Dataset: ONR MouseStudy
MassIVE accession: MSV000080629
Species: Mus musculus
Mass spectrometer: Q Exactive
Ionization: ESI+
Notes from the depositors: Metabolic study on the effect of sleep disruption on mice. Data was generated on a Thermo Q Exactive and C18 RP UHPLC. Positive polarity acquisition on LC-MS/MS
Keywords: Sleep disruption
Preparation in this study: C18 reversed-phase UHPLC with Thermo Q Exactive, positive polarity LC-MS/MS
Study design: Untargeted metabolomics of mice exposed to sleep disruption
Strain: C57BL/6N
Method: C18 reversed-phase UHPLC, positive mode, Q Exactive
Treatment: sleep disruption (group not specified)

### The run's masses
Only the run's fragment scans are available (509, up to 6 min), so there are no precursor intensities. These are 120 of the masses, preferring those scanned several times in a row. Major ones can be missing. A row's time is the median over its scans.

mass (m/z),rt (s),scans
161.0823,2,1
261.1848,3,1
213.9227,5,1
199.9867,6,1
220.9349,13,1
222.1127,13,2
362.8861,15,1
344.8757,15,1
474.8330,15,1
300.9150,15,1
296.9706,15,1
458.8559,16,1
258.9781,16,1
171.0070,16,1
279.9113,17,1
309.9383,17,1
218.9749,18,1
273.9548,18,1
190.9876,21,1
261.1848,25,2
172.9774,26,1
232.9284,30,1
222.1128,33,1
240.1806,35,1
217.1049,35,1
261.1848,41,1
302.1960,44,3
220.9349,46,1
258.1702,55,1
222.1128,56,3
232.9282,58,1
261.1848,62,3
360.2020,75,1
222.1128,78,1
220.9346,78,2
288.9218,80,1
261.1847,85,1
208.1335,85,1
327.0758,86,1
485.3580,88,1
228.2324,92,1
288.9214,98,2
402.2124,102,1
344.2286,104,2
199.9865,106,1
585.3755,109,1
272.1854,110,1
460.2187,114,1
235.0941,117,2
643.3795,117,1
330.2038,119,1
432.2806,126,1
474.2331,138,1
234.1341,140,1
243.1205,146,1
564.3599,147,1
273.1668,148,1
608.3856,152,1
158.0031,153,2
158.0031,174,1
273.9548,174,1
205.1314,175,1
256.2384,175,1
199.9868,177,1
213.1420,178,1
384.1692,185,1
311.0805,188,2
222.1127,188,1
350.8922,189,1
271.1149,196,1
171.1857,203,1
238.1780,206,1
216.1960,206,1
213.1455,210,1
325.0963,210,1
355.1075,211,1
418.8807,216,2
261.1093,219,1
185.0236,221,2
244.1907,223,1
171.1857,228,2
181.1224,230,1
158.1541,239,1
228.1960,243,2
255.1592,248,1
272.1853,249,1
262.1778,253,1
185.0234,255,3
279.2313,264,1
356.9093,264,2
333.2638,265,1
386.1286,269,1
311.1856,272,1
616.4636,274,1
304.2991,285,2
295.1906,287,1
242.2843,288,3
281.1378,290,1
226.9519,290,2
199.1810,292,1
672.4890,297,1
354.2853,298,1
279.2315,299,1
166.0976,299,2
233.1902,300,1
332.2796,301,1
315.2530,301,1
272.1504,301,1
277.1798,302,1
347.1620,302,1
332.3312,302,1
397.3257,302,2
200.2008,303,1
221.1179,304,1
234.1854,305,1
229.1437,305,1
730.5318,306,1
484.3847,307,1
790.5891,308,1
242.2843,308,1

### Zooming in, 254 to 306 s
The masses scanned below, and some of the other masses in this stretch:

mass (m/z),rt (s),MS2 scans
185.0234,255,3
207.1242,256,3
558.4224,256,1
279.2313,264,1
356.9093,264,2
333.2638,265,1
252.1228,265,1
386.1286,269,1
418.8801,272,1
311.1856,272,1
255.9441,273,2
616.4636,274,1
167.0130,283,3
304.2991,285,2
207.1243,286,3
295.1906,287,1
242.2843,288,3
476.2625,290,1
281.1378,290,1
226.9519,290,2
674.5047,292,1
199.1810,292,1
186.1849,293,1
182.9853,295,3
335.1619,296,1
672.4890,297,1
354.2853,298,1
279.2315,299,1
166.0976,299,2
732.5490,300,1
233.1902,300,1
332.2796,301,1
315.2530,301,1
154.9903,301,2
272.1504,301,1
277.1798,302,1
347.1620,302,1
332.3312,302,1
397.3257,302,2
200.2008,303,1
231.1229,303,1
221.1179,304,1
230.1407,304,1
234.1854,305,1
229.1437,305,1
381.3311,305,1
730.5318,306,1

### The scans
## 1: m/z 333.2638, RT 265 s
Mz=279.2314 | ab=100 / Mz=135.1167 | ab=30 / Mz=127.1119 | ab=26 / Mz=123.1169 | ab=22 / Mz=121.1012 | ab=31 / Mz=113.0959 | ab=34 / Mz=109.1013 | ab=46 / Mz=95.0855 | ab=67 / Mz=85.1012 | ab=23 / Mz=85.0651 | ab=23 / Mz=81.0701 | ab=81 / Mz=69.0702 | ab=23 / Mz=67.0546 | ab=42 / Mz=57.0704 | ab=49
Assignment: C18H37O5+; most likely C18H36O5 as [M+H]+. No structure assigned. Estimated probability 0.98. Class: Fatty Acyls.
Peaks:
  57.0704 = C4H9+
  67.0546 = C5H7+
  69.0702 = C5H9+
  81.0701 = C6H9+
  85.0651 = C5H9O+
  85.1012 = C6H13+
  95.0855 = C7H11+
  109.1013 = C8H13+
  113.0959 = C7H13O+
  121.1012 = C9H13+
  123.1169 = C9H15+
  127.1119 = C8H15O+
  135.1167 = C10H15+
  279.2314 = C18H31O2+ loss of 3 H2O
Ranked candidates for C18H36O5 [M+H]+:
  9,11,12-trihydroxyoctadecanoic acid, CCCCCCC(O)C(O)CC(O)CCCCCCCC(=O)O: 9%
  10,11,12-trihydroxyoctadecanoic acid, CCCCCCC(O)C(O)C(O)CCCCCCCCC(=O)O: 6%
  9,10,12-trihydroxyoctadecanoic acid, CCCCCCC(O)CC(O)C(O)CCCCCCCC(=O)O: 5%
  not listed: 80%

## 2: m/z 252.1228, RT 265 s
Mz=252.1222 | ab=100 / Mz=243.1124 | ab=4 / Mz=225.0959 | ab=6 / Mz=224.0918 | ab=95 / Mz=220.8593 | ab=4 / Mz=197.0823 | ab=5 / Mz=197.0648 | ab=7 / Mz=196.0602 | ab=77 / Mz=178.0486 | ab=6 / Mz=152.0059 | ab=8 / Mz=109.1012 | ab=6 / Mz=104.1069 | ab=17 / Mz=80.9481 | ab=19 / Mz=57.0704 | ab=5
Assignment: [M+H]+ of C13H17NO4, probably CCOC(=O)c1cc(C(=O)OCC)c(C)nc1C. Estimated probability 0.74.
Peaks:
  57.0704 = C4H9+ loss of C9H9NO4
  104.1069 = C5H14NO+ loss of C8H4O3
  109.1012 = C8H13+ loss of C5H5NO4
  196.0602 = C9H10NO4+ loss of C4H8
  224.0918 = C11H14NO4+ loss of C2H4
  252.1222 = C13H18NO4+ (precursor)
Ranked candidates for C13H17NO4 [M+H]+:
  CCOC(=O)c1cc(C(=O)OCC)c(C)nc1C: 74%
  not listed: 26%

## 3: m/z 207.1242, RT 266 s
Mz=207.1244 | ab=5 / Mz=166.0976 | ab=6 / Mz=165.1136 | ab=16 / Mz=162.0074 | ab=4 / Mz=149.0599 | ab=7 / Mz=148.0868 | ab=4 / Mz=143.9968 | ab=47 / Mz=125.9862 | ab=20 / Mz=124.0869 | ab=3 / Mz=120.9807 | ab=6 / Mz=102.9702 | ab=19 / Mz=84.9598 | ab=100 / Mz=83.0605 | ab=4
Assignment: Tentative composition C10H15N4O+. The call may need more than this one scan. Much of the strong signal is not assigned to this ion.

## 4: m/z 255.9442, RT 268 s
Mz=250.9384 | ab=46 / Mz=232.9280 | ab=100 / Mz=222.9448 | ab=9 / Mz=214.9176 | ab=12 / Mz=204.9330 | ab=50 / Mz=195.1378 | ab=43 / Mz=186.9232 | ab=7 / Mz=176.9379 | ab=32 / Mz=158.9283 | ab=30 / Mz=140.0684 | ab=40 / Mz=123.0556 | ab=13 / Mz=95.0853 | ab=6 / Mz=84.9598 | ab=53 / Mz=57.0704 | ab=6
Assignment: Reads as inorganic or metal-containing ion. Estimated probability 0.80.

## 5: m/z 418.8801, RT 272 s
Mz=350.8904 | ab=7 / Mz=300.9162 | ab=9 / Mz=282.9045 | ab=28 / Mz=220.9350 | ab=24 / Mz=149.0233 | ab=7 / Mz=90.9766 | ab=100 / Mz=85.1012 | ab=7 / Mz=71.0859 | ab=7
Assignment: Reads as inorganic or metal-containing ion. Estimated probability 0.80.

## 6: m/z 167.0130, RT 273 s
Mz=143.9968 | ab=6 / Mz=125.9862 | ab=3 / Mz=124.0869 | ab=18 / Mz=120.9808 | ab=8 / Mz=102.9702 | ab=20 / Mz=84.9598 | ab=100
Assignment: Reads as inorganic or metal-containing ion. Estimated probability 0.80.

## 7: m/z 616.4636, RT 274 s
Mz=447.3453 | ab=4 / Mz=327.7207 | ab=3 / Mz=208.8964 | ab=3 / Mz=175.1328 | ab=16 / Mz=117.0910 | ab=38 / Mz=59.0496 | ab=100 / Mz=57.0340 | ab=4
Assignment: [M+NH4]+ of C30H62O11, probably PPG (10), CC(O)COC(C)COC(C)COC(C)COC(C)COC(C)COC(C)COC(C)COC(C)COC(C)CO. Estimated probability 0.81. Class: Organooxygen compounds.
Peaks:
  59.0496 = C3H7O+
  117.0910 = C6H13O2+
  175.1328 = C9H19O3+
Ranked candidates for C30H62O11 [M+NH4]+:
  PPG (10), CC(O)COC(C)COC(C)COC(C)COC(C)COC(C)COC(C)COC(C)COC(C)COC(C)CO: 81%
  CC(O)COC(C)COC(C)COC(C)COC(C)COCC(C)OCC(C)OCC(C)OCC(C)OCC(C)O: 6%
  not listed: 13%

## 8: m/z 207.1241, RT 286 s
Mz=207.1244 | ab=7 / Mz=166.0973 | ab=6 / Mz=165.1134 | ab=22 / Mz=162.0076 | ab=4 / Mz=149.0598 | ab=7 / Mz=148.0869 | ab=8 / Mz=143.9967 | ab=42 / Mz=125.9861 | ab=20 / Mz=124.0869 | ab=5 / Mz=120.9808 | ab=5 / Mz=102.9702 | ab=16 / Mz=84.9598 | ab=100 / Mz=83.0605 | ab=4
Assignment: Composition C10H15N4O+; not identified further. Another ion of the same compound would help confirm this. Much of the strong signal is not assigned to this ion.

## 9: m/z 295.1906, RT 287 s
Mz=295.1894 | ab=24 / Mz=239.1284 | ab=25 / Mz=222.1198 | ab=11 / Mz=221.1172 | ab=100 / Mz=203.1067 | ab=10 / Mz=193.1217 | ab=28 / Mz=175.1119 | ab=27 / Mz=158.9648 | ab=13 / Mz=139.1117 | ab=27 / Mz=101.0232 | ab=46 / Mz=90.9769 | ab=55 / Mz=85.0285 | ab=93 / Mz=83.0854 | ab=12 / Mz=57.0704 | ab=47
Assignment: C17H27O4+; most likely C17H26O4 as [M+H]+. No structure assigned. Estimated probability 0.85.
Peaks:
  57.0704 = C4H9+
  83.0854 = C6H11+
  85.0285 = C4H5O2+
  101.0232 = C4H5O3+ loss of C13H22O
  139.1117 = C9H15O+ loss of C8H12O3
  175.1119 = C12H15O+ loss of C5H12O3
  193.1217 = C12H17O2+ loss of C5H10O2
  221.1172 = C13H17O3+ loss of C4H10O
  239.1284 = C13H19O4+ loss of C4H8
  295.1894 = C17H27O4+ (precursor)

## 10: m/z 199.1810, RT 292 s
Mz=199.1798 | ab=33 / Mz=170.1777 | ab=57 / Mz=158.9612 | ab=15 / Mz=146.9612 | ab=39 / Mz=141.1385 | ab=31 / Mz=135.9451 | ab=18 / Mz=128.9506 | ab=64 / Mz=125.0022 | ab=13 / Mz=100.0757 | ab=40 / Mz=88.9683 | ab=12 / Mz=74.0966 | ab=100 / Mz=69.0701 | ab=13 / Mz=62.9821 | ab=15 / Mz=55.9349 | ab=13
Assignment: C11H23N2O+; most likely C11H22N2O as [M+H]+. No structure assigned. This scan alone may not settle the call. Estimated probability 0.89.
Peaks:
  69.0701 = C5H9+ loss of C6H14N2O
  74.0966 = C4H12N+ loss of C7H11NO
  100.0757 = C5H10NO+ loss of C6H13N
  141.1385 = C8H17N2+ loss of C3H6O
  199.1798 = C11H23N2O+ (precursor)
Ranked candidates for C11H22N2O [M+H]+:
  3-cyclohexyl-1,1-diethylurea, CCN(CC)C(=O)NC1CCCCC1: 25%
  not listed: 75%

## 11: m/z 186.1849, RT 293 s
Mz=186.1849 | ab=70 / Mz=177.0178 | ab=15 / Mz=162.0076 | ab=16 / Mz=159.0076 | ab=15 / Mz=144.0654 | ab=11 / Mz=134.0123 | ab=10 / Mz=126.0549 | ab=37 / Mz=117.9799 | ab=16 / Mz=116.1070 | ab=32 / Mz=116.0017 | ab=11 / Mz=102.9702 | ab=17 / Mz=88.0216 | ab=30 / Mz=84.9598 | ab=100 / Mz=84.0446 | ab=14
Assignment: C11H24NO+; most likely C11H23NO as [M+H]+. No structure assigned. Much of the strong signal is not assigned to this ion.

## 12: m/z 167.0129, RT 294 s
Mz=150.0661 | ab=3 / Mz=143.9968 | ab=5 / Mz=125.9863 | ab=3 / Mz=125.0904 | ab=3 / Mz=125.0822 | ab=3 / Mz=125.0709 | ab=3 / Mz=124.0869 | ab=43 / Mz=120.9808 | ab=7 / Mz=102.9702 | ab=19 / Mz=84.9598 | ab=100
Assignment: Likely calcium adduct ion: CaC5H7N2O2+. Estimated probability 0.89.

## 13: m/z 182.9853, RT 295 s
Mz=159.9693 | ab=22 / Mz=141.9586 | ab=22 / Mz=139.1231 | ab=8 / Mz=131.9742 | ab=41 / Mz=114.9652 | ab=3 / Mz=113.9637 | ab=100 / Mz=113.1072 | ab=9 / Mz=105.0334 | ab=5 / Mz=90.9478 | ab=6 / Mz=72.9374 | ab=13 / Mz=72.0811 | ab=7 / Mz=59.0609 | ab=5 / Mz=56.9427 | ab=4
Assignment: Reads as inorganic or metal-containing ion. Estimated probability 0.80.

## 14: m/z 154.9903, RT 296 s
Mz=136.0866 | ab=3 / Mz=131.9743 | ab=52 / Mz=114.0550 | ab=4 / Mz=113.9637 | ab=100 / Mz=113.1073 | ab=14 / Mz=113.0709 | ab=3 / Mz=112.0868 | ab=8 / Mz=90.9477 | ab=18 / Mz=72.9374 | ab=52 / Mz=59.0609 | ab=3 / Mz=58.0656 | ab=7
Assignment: Reads as inorganic or metal-containing ion. Estimated probability 0.80.

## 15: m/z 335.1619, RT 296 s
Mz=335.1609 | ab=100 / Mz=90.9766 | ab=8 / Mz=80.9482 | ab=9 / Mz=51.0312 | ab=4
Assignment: Tentative composition C20H24NaO3+. Another ion of the same compound would help confirm this.

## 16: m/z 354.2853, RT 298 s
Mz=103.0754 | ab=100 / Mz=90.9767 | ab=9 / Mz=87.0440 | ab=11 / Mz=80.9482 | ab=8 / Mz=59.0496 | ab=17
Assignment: C17H40NO6+; most likely C17H36O6 as [M+NH4]+. No structure assigned. Estimated probability 0.85. Class: Organooxygen compounds.
Peaks:
  59.0496 = C3H7O+
  87.0440 = C4H7O2+
  103.0754 = C5H11O2+
Ranked candidates for C17H36O6 [M+NH4]+:
  CCCCCCOCCOCCOCCOCCOCCOC: 15%
  not listed: 85%

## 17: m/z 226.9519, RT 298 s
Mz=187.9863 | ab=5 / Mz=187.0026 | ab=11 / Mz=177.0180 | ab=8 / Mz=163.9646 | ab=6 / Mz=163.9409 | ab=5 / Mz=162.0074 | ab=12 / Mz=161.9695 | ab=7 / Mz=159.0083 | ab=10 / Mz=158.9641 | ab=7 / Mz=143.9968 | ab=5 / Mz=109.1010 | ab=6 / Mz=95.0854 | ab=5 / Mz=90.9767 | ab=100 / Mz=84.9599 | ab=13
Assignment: Reads as salt cluster ion. Estimated probability 0.94.

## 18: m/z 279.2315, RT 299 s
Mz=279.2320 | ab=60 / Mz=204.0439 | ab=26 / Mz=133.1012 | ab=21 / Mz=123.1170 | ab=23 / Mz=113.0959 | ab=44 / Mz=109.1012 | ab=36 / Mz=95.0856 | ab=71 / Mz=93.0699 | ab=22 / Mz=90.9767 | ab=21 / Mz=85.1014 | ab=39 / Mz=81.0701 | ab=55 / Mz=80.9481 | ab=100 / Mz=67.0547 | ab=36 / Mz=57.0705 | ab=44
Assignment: Tentative composition C18H31O2+. May be an in-source fragment. Estimated probability 0.86.
Peaks:
  57.0705 = C4H9+
  67.0547 = C5H7+
  81.0701 = C6H9+ loss of C12H22O2
  85.1014 = C6H13+ loss of C12H18O2
  93.0699 = C7H9+ loss of C11H22O2
  95.0856 = C7H11+ loss of C11H20O2
  109.1012 = C8H13+ loss of C10H18O2
  113.0959 = C7H13O+ loss of C11H18O
  123.1170 = C9H15+ loss of C9H16O2
  133.1012 = C10H13+ loss of C8H18O2
  279.2320 = C18H31O2+ (precursor)

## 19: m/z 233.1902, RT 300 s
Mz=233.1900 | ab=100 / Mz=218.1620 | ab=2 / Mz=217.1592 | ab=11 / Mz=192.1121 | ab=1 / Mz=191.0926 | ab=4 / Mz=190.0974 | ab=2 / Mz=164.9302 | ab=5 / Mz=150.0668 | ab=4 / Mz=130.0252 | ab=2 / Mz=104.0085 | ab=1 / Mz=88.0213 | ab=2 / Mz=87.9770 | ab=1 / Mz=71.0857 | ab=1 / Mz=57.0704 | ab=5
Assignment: Tentative composition C16H25O+. The call may need more than this one scan.

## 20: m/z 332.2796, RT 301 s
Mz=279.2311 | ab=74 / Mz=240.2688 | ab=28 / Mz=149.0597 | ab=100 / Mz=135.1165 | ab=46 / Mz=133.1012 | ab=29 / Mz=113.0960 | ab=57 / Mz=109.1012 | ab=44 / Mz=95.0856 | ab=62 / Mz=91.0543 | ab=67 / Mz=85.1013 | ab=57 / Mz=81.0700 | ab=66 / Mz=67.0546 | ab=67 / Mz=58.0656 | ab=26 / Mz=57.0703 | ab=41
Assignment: Composition C18H38NO4+; not identified further. Estimated probability 0.99. Class: Fatty Acyls.
Peaks:
  57.0703 = C4H9+
  67.0546 = C5H7+
  81.0700 = C6H9+
  85.1013 = C6H13+
  91.0543 = C7H7+
  95.0856 = C7H11+
  109.1012 = C8H13+
  113.0960 = C7H13O+
  133.1012 = C10H13+
  135.1165 = C10H15+
  240.2688 = C16H34N+ loss of C2H4O4
  279.2311 = C18H31O2+ loss of 2 H2O + NH3

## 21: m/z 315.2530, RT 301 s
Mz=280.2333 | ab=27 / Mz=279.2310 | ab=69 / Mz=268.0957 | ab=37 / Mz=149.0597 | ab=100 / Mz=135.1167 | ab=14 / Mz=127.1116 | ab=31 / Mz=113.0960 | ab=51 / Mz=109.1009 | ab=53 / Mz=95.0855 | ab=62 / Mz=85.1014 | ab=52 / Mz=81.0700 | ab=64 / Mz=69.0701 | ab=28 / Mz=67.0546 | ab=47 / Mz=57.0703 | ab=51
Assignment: Level 3: C18H34O4 | [M+H]+ | FA 18:1;O2 or isomer. Belongs to fatty acid.
Peaks:
  57.0703 = C4H9+
  67.0546 = C5H7+
  69.0701 = C5H9+
  81.0700 = C6H9+
  85.1014 = C6H13+
  95.0855 = C7H11+
  109.1009 = C8H13+
  113.0960 = C7H13O+
  135.1167 = C10H15+
  279.2310 = C18H31O2+ loss of 2 H2O

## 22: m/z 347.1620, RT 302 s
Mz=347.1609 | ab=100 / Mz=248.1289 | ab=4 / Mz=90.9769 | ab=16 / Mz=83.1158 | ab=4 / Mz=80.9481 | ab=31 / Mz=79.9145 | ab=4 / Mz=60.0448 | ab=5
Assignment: Tentative composition C18H28KO4+. Another ion of the same compound would help confirm this.

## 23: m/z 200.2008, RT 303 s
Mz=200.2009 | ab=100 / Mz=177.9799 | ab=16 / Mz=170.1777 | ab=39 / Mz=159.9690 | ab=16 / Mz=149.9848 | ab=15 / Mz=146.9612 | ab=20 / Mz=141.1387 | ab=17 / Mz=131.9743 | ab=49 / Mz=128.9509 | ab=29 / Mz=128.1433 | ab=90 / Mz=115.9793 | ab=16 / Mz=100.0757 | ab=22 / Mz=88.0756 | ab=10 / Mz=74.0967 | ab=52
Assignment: C12H26NO+; most likely C12H25NO as [M+H]+. No structure assigned.

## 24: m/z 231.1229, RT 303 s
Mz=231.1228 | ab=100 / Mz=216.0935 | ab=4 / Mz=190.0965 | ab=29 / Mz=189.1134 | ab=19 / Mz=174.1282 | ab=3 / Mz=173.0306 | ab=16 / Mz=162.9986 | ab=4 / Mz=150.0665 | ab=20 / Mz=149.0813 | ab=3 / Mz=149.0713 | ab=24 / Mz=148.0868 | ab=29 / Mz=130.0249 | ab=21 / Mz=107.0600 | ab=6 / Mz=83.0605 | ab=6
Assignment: Composition C12H15N4O+; not identified further. This scan alone may not settle the call. Estimated probability 0.95.
Peaks:
  83.0605 = C4H7N2+ loss of C8H8N2O
  107.0600 = C6H7N2+ loss of C6H8N2O
  148.0868 = C8H10N3+ loss of C4H5NO
  149.0713 = C8H9N2O+ loss of C4H6N2
  149.0813 = C7H9N4+ loss of C5H6O
  150.0665 = C7H8N3O+ loss of C5H7N
  189.1134 = C10H13N4+ loss of C2H2O
  190.0965 = C10H12N3O+ loss of C2H3N
  231.1228 = C12H15N4O+ (precursor)

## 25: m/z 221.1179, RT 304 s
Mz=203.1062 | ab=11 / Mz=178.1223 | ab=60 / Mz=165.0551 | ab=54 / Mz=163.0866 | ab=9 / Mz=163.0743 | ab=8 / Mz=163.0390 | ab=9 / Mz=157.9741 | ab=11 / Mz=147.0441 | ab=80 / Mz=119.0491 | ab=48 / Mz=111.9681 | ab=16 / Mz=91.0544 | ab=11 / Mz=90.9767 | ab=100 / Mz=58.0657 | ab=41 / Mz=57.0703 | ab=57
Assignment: C13H17O3+; most likely C13H16O3 as [M+H]+. No structure assigned. Estimated probability 0.89. Class: Cinnamic acids and derivatives.
Peaks:
  57.0703 = C4H9+ loss of C9H8O3
  91.0544 = C7H7+ loss of C6H10O3
  119.0491 = C8H7O+ loss of C5H10O2
  147.0441 = C9H7O2+ loss of C4H10O
  163.0390 = C9H7O3+ loss of C4H10
  163.0743 = C10H11O2+ loss of C3H6O
  165.0551 = C9H9O3+ loss of C4H8
  203.1062 = C13H15O2+ loss of H2O
Ranked candidates for C13H16O3 [M+H]+:
  3-(4-butoxyphenyl)prop-2-enoic acid, CCCCOc1ccc(C=CC(=O)O)cc1: 9%
  3-[4-(2-methylpropoxy)phenyl]prop-2-enoic acid, CC(C)COc1ccc(C=CC(=O)O)cc1: 7%
  3-(3-tert-butyl-4-hydroxyphenyl)prop-2-enoic acid, CC(C)(C)c1cc(C=CC(=O)O)ccc1O: 3%
  not listed: 81%

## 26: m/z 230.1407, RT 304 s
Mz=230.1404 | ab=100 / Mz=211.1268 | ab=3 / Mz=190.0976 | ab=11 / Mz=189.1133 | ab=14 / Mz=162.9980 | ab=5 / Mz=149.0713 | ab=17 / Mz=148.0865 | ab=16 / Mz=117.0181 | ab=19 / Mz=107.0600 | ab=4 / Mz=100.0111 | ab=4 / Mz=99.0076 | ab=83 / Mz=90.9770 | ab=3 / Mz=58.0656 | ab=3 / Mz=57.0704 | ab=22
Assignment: Tentative composition C12H16N5+. This scan alone may not settle the call.

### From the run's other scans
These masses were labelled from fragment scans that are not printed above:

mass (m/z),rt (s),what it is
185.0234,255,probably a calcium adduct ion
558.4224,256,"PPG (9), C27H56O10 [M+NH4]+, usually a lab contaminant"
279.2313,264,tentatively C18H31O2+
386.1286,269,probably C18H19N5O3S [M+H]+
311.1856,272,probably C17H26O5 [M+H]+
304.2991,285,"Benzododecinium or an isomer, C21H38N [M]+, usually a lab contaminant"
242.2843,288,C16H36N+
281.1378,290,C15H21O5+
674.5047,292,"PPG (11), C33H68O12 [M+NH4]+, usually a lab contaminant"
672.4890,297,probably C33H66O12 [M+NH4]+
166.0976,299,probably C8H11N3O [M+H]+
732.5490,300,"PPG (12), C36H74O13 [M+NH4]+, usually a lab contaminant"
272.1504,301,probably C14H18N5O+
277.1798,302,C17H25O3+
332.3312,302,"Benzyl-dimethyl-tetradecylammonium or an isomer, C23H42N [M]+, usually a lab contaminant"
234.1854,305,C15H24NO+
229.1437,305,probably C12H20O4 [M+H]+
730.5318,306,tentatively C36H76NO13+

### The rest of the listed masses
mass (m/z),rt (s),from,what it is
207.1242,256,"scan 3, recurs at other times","tentatively C10H15N4O+ (the spectrum may be mixed) (perhaps background, or a peak's tail)"
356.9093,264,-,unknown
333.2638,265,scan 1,probably C18H36O5 [M+H]+
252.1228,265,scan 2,"likely CCOC(=O)c1cc(C(=O)OCC)c(C)nc1C, C13H17NO4 [M+H]+"
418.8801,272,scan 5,probably an inorganic or metal-containing ion
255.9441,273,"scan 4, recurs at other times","probably an inorganic or metal-containing ion (perhaps background, or a peak's tail)"
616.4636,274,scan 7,"likely PPG (10), C30H62O11 [M+NH4]+, usually a lab contaminant"
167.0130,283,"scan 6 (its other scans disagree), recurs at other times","probably an inorganic or metal-containing ion (perhaps background, or a peak's tail)"
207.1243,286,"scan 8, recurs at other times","probably C10H15N4O+ (the spectrum may be mixed) (perhaps background, or a peak's tail)"
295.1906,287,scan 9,probably C17H26O4 [M+H]+
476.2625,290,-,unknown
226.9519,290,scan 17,probably a salt cluster ion
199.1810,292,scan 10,probably C11H22N2O [M+H]+
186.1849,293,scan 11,probably C11H23NO [M+H]+ (the spectrum may be mixed)
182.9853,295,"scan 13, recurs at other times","probably an inorganic or metal-containing ion (perhaps background, or a peak's tail)"
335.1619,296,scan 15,tentatively C20H24NaO3+
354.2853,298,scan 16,probably C17H36O6 [M+NH4]+
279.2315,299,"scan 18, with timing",probably [M+H-2H2O]+ of the molecule that gives 315.2530 (tentatively FA 18:1;O2 or an isomer)
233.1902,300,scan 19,tentatively C16H25O+
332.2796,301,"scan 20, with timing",probably [M+NH4]+ of the molecule that gives 315.2530 (tentatively FA 18:1;O2 or an isomer)
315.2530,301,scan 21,"tentatively FA 18:1;O2 or an isomer, C18H34O4 [M+H]+"
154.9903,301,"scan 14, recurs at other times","probably an inorganic or metal-containing ion (perhaps background, or a peak's tail)"
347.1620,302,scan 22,tentatively C18H28KO4+
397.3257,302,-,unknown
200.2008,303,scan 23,probably C12H25NO [M+H]+
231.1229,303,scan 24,probably C12H15N4O+
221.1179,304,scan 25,probably C13H16O3 [M+H]+
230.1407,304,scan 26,tentatively C12H16N5+
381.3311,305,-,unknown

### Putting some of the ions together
- At 301 s, 3 masses probably come from one molecule, tentatively FA 18:1;O2 or an isomer (C18H34O4): 315.2530 [M+H]+, 332.2796 [M+NH4]+ and 279.2315 [M+H-2H2O]+.